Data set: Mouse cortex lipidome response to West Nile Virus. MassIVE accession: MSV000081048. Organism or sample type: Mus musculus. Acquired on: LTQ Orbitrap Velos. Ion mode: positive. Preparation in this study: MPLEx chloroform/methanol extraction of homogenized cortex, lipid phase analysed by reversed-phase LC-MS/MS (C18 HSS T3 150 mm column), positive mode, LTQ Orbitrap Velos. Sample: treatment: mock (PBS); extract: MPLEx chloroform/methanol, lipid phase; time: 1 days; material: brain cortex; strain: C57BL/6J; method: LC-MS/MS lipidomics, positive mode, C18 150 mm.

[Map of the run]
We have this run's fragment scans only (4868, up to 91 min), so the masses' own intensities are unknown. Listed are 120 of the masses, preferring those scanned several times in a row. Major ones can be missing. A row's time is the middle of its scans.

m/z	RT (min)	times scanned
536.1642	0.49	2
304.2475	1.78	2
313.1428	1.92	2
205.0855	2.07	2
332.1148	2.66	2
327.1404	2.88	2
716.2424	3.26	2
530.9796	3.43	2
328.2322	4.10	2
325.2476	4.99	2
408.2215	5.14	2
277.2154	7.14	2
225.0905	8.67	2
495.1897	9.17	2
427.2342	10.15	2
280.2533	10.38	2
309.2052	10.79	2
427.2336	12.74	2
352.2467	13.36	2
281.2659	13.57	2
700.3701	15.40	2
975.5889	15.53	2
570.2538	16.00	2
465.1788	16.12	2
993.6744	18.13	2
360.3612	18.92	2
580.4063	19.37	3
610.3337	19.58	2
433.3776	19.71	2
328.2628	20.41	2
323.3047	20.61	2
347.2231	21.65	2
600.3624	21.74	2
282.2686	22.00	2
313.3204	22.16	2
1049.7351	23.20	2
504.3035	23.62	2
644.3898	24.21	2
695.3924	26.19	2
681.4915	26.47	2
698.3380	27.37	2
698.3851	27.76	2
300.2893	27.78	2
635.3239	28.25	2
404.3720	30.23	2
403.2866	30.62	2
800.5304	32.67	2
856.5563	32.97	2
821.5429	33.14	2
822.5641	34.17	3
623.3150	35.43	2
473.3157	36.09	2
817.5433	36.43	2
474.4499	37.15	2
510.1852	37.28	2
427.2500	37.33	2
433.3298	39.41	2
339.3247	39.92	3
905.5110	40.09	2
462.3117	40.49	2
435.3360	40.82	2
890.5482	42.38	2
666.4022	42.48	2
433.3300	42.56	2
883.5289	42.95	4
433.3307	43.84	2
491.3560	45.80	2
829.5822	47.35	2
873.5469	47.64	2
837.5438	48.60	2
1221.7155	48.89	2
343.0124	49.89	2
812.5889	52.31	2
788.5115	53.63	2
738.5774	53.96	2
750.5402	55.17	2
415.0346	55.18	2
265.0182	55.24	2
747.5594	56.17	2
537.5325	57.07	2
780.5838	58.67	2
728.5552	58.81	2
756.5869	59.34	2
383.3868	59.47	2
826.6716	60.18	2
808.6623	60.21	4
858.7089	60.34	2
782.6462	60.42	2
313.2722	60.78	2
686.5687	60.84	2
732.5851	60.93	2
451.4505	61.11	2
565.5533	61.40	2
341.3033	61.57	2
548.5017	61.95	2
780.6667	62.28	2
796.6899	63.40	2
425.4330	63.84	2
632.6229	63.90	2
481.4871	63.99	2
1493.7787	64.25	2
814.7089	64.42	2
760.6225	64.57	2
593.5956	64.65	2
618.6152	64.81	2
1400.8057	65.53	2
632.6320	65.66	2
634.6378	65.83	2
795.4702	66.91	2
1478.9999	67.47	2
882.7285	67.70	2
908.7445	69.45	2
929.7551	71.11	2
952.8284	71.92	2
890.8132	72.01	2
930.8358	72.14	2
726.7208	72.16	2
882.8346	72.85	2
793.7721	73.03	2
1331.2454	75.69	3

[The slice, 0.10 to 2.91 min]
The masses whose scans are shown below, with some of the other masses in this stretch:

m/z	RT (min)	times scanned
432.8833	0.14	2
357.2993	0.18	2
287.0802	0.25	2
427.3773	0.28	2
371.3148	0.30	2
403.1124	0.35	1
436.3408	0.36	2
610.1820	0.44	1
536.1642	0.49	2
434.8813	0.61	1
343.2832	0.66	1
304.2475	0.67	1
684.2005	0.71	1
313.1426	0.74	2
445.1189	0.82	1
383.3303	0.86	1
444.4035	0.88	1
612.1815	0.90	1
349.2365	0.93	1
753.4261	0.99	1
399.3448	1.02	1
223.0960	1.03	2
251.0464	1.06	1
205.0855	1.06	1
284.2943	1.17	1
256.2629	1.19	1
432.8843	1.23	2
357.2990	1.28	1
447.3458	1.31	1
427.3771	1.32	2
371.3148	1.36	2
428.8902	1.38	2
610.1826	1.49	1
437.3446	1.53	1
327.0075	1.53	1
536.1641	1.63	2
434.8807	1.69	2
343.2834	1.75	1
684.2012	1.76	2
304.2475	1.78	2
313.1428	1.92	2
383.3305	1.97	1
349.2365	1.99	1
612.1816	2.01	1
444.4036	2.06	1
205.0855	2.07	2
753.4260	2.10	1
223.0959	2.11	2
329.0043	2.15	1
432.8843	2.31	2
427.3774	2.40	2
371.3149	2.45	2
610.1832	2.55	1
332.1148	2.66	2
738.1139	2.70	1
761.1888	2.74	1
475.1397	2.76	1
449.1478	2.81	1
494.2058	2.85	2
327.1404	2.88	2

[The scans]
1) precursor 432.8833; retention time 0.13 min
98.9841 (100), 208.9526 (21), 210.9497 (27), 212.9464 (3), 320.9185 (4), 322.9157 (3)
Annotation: Reads as inorganic or metal-containing ion.

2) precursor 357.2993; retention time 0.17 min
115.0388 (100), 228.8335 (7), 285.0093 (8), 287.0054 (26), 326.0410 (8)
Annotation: Likely formula C21H40O4 ([M+H]+, ion C21H41O4+). Likely class: Fatty Acyls.
Peaks: 115.0388 C5H7O3+

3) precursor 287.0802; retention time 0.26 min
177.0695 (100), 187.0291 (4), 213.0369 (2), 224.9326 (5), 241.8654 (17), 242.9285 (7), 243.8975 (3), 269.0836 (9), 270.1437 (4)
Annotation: Tentative composition C10H15N4O4S+. This scan alone may not settle the call.
Peaks: 177.0695 C6H13N2O2S+ | 187.0291 C5H7N4O2S+

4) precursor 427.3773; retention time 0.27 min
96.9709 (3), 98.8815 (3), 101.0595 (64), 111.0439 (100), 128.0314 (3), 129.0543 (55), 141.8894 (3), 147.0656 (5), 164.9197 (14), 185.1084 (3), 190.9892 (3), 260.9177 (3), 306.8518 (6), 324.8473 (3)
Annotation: Likely formula C26H50O4 ([M+H]+, ion C26H51O4+). Likely class: Fatty Acyls.
Peaks: 101.0595 C5H9O2+ | 111.0439 C6H7O2+ | 129.0543 C6H9O3+ | 147.0656 C6H11O4+
Candidates for C26H50O4 [M+H]+, with the chance of each: bis(8-methylnonyl) hexanedioate, CC(C)CCCCCCCOC(=O)CCCCC(=O)OCCCCCCCC(C)C 0.21 | didecyl hexanedioate, CCCCCCCCCCOC(=O)CCCCC(=O)OCCCCCCCCCC 0.08 | bis(5-methyl-2-propan-2-ylhexyl) hexanedioate, CC(C)CCC(COC(=O)CCCCC(=O)OCC(CCC(C)C)C(C)C)C(C)C 0.03 | other 0.68

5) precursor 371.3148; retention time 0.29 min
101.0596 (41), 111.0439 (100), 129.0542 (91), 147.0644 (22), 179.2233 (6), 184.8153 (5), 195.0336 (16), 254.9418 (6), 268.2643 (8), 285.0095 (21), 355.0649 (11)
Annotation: Likely formula C22H42O4 ([M+H]+, ion C22H43O4+). Likely class: Fatty Acyls.
Peaks: 101.0596 C5H9O2+ | 111.0439 C6H7O2+ | 129.0542 C6H9O3+ | 147.0644 C6H11O4+

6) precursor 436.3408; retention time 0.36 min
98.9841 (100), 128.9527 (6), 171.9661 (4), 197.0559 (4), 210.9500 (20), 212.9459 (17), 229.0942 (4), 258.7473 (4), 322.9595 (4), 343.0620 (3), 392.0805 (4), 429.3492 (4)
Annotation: Tentative composition C26H46NO4+. This scan alone may not settle the call. Much of the strong signal is not assigned to this ion.

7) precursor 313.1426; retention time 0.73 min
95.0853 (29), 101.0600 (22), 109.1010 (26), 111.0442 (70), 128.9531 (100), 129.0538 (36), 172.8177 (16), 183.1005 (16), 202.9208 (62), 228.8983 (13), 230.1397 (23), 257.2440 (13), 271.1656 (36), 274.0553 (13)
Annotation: Tentative composition C19H21O4+. This scan alone may not settle the call.

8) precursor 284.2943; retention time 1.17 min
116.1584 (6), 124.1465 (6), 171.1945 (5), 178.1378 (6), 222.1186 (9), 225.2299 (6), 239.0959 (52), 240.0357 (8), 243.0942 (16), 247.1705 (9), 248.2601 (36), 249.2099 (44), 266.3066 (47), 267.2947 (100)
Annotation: Tentative composition C18H38NO+.

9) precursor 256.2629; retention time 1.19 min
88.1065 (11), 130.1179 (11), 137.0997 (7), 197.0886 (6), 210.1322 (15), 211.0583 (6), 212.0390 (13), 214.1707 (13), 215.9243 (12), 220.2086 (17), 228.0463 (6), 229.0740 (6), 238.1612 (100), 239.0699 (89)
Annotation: Tentative composition C16H34NO+. This scan alone may not settle the call.

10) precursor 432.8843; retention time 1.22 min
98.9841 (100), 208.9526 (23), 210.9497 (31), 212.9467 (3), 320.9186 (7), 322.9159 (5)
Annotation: Reads as inorganic or metal-containing ion.

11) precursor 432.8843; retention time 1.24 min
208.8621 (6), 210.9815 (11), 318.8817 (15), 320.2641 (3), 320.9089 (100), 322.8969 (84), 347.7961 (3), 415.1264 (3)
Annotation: Reads as inorganic or metal-containing ion. This scan alone may not settle the call.

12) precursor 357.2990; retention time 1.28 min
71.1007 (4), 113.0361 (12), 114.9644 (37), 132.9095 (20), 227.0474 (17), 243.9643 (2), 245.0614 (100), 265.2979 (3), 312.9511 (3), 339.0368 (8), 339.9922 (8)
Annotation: Ion formula C21H41O4+; adduct and structure open. This scan alone may not settle the call. Much of the strong signal is not assigned to this ion.

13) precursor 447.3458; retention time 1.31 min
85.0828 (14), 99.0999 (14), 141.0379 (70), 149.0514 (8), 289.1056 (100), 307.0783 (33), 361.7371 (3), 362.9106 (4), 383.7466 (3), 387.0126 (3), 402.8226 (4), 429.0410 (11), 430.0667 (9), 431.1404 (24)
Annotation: Tentative composition C28H47O4+. This scan alone may not settle the call. Much of the strong signal is not assigned to this ion.

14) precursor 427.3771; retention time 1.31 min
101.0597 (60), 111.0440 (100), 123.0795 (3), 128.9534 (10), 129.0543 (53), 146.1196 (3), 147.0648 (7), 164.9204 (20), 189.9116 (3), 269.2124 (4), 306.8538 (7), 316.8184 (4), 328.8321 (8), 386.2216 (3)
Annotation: Candidate ion formulas, none certain: C26H51O4+, score 0.86. Top candidate: [M+H]+ of C26H50O4. Under C26H51O4+: fragment formulas: 147.0648 C6H11O4+, 129.0543 C6H9O3+, 111.0440 C6H7O2+, 101.0597 C5H9O2+.

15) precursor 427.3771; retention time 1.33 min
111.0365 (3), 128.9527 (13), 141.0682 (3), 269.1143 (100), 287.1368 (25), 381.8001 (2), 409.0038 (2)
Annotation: Ion formula C26H51O4+; adduct and structure open. This scan alone may not settle the call. Much of the strong signal is not assigned to this ion.

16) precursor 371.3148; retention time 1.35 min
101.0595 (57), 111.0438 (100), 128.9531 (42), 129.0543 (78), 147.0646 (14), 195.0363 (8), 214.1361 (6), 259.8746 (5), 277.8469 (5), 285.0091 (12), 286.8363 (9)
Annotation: Tentatively Di(2-ethylhexyl) adipate, CCCCC(CC)COC(=O)CCCCC(=O)OCC(CC)CCCC (C22H42O4, [M+H]+). Likely class: Fatty Acyls. This scan alone may not settle the call.
Peaks: 101.0595 C5H9O2+ | 111.0438 C6H7O2+ | 129.0543 C6H9O3+ | 147.0646 C6H11O4+
Candidates for C22H42O4 [M+H]+, with the chance of each: Di(2-ethylhexyl) adipate, CCCCC(CC)COC(=O)CCCCC(=O)OCC(CC)CCCC 0.51 | Dioctyl adipate, CCCCCCCCOC(=O)CCCCC(=O)OCCCCCCCC 0.09 | other 0.40

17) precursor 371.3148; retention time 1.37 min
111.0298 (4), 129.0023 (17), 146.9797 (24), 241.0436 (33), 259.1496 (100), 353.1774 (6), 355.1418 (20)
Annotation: Ion formula C22H43O4+; adduct and structure open. This scan alone may not settle the call. Much of the strong signal is not assigned to this ion.

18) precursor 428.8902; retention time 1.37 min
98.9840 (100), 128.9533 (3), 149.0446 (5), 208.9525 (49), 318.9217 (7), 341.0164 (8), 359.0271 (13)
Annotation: Likely Tris(1,3-dichloro-2-propyl) phosphate, O=P(OC(CCl)CCl)(OC(CCl)CCl)OC(CCl)CCl or a close isomer (C9H15Cl6O4P, [M+H]+).
Peaks: 208.9525 C3H8Cl2O4P+
Candidates for C9H15Cl6O4P [M+H]+, with the chance of each: Tris(1,3-dichloro-2-propyl) phosphate, O=P(OC(CCl)CCl)(OC(CCl)CCl)OC(CCl)CCl 0.40 | other 0.60

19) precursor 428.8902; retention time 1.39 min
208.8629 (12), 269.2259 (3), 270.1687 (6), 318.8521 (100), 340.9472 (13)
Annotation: Ion formula C9H16Cl6O4P+; adduct and structure open. This scan alone may not settle the call.

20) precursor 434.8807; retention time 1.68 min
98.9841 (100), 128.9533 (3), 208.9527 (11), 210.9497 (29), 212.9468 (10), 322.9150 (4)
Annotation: Reads as inorganic or metal-containing ion.

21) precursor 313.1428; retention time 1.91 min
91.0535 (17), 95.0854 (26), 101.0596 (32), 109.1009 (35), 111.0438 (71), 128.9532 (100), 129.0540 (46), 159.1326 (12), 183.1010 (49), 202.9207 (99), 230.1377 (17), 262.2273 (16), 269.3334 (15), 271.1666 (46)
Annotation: Tentative composition C19H21O4+. This scan alone may not settle the call.

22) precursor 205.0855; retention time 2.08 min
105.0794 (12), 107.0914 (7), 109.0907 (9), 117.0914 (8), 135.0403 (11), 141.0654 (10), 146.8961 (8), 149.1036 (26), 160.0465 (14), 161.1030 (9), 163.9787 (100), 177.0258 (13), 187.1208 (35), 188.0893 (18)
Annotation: Tentative composition C12H13O3+. This scan alone may not settle the call. Much of the strong signal is not assigned to this ion.

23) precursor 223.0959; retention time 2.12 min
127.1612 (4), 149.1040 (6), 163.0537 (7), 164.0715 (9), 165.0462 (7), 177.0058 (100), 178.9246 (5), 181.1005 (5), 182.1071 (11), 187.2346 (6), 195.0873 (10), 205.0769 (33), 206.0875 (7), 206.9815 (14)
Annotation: Tentative composition C12H15O4+. This ion alone may not settle the call. Much of the strong signal is not assigned to this ion.

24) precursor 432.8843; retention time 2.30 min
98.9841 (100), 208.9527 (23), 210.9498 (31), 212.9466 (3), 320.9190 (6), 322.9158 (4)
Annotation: Reads as inorganic or metal-containing ion.

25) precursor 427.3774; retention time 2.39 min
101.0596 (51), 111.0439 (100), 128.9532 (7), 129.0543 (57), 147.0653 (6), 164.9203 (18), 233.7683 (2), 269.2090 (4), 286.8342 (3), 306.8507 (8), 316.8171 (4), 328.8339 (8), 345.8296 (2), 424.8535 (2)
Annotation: Likely formula C26H50O4 ([M+H]+, ion C26H51O4+).
Peaks: 101.0596 C5H9O2+ | 111.0439 C6H7O2+ | 129.0543 C6H9O3+ | 147.0653 C6H11O4+
Candidates for C26H50O4 [M+H]+, with the chance of each: bis(8-methylnonyl) hexanedioate, CC(C)CCCCCCCOC(=O)CCCCC(=O)OCCCCCCCC(C)C 0.21 | didecyl hexanedioate, CCCCCCCCCCOC(=O)CCCCC(=O)OCCCCCCCCCC 0.08 | bis(5-methyl-2-propan-2-ylhexyl) hexanedioate, CC(C)CCC(COC(=O)CCCCC(=O)OCC(CCC(C)C)C(C)C)C(C)C 0.03 | other 0.68

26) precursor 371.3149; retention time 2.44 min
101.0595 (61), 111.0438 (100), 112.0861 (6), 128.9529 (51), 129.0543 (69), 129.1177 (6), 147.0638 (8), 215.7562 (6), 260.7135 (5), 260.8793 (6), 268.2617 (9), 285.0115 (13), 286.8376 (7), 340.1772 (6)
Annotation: Tentatively Di(2-ethylhexyl) adipate, CCCCC(CC)COC(=O)CCCCC(=O)OCC(CC)CCCC (C22H42O4, [M+H]+). This scan alone may not settle the call.
Peaks: 101.0595 C5H9O2+ | 111.0438 C6H7O2+ | 129.0543 C6H9O3+
Candidates for C22H42O4 [M+H]+, with the chance of each: Di(2-ethylhexyl) adipate, CCCCC(CC)COC(=O)CCCCC(=O)OCC(CC)CCCC 0.55 | Dioctyl adipate, CCCCCCCCOC(=O)CCCCC(=O)OCCCCCCCC 0.03 | other 0.42

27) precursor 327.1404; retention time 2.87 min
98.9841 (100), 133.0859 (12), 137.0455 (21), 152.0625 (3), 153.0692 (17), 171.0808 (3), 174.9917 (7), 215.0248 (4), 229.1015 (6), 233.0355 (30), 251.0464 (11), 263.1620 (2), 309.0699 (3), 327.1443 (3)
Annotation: Small ions: 137.0455 C5H5N4O+, 133.0859 C6H13O3+.

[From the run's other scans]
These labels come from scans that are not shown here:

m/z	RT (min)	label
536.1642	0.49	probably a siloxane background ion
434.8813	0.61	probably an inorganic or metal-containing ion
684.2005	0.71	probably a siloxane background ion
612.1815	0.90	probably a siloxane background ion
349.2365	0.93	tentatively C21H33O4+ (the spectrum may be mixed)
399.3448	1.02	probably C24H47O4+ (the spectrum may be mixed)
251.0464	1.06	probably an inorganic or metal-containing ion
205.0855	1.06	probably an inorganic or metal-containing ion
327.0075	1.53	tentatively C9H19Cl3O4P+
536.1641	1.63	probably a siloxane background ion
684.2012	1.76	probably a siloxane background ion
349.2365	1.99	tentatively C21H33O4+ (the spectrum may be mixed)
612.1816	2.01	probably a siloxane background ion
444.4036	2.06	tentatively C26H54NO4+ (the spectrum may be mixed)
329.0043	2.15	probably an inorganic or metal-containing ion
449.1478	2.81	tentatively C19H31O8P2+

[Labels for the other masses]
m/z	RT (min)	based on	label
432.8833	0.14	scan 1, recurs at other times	probably an inorganic or metal-containing ion (perhaps background, or a peak's tail)
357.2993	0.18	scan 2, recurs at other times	probably C21H40O4 [M+H]+ (perhaps background, or a peak's tail)
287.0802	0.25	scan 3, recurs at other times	tentatively C10H15N4O4S+ (perhaps background, or a peak's tail)
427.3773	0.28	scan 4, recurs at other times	probably C26H50O4 [M+H]+ (perhaps background, or a peak's tail)
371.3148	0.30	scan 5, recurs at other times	probably C22H42O4 [M+H]+ (perhaps background, or a peak's tail)
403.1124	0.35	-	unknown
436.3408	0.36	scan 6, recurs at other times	tentatively C26H46NO4+ (the spectrum may be mixed) (perhaps background, or a peak's tail)
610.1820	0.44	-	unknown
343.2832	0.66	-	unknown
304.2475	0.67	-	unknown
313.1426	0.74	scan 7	tentatively C19H21O4+
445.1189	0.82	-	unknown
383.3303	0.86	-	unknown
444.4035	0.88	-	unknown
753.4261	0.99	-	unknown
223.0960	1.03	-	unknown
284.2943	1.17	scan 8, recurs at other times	tentatively C18H38NO+ (perhaps background, or a peak's tail)
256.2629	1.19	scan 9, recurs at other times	tentatively C16H34NO+ (perhaps background, or a peak's tail)
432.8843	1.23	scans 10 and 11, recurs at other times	probably an inorganic or metal-containing ion (perhaps background, or a peak's tail)
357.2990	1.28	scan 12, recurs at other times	probably C21H41O4+ (the spectrum may be mixed) (perhaps background, or a peak's tail)
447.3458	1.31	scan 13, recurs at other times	tentatively C28H47O4+ (the spectrum may be mixed) (perhaps background, or a peak's tail)
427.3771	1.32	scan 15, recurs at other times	probably C26H51O4+ (the spectrum may be mixed) (perhaps background, or a peak's tail)
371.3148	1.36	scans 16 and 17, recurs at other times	tentatively Di(2-ethylhexyl) adipate, C22H42O4 [M+H]+, usually a lab contaminant (perhaps background, or a peak's tail)
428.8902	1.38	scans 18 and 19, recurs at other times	likely Tris(1,3-dichloro-2-propyl) phosphate or an isomer, C9H15Cl6O4P [M+H]+, usually a lab contaminant (perhaps background, or a peak's tail)
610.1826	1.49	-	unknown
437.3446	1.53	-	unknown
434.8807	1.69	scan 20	probably an inorganic or metal-containing ion
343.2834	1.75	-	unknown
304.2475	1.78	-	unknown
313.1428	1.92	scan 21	tentatively C19H21O4+
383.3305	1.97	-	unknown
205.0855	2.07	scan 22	tentatively C12H13O3+ (the spectrum may be mixed)
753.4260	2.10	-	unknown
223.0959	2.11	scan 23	tentatively C12H15O4+ (the spectrum may be mixed)
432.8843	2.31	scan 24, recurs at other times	probably an inorganic or metal-containing ion (perhaps background, or a peak's tail)
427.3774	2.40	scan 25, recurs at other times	probably C26H50O4 [M+H]+ (perhaps background, or a peak's tail)
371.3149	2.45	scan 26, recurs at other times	tentatively Di(2-ethylhexyl) adipate, C22H42O4 [M+H]+, usually a lab contaminant (perhaps background, or a peak's tail)
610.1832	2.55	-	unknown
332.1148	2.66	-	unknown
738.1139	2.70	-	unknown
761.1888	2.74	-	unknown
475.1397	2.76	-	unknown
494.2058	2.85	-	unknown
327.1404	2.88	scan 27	unknown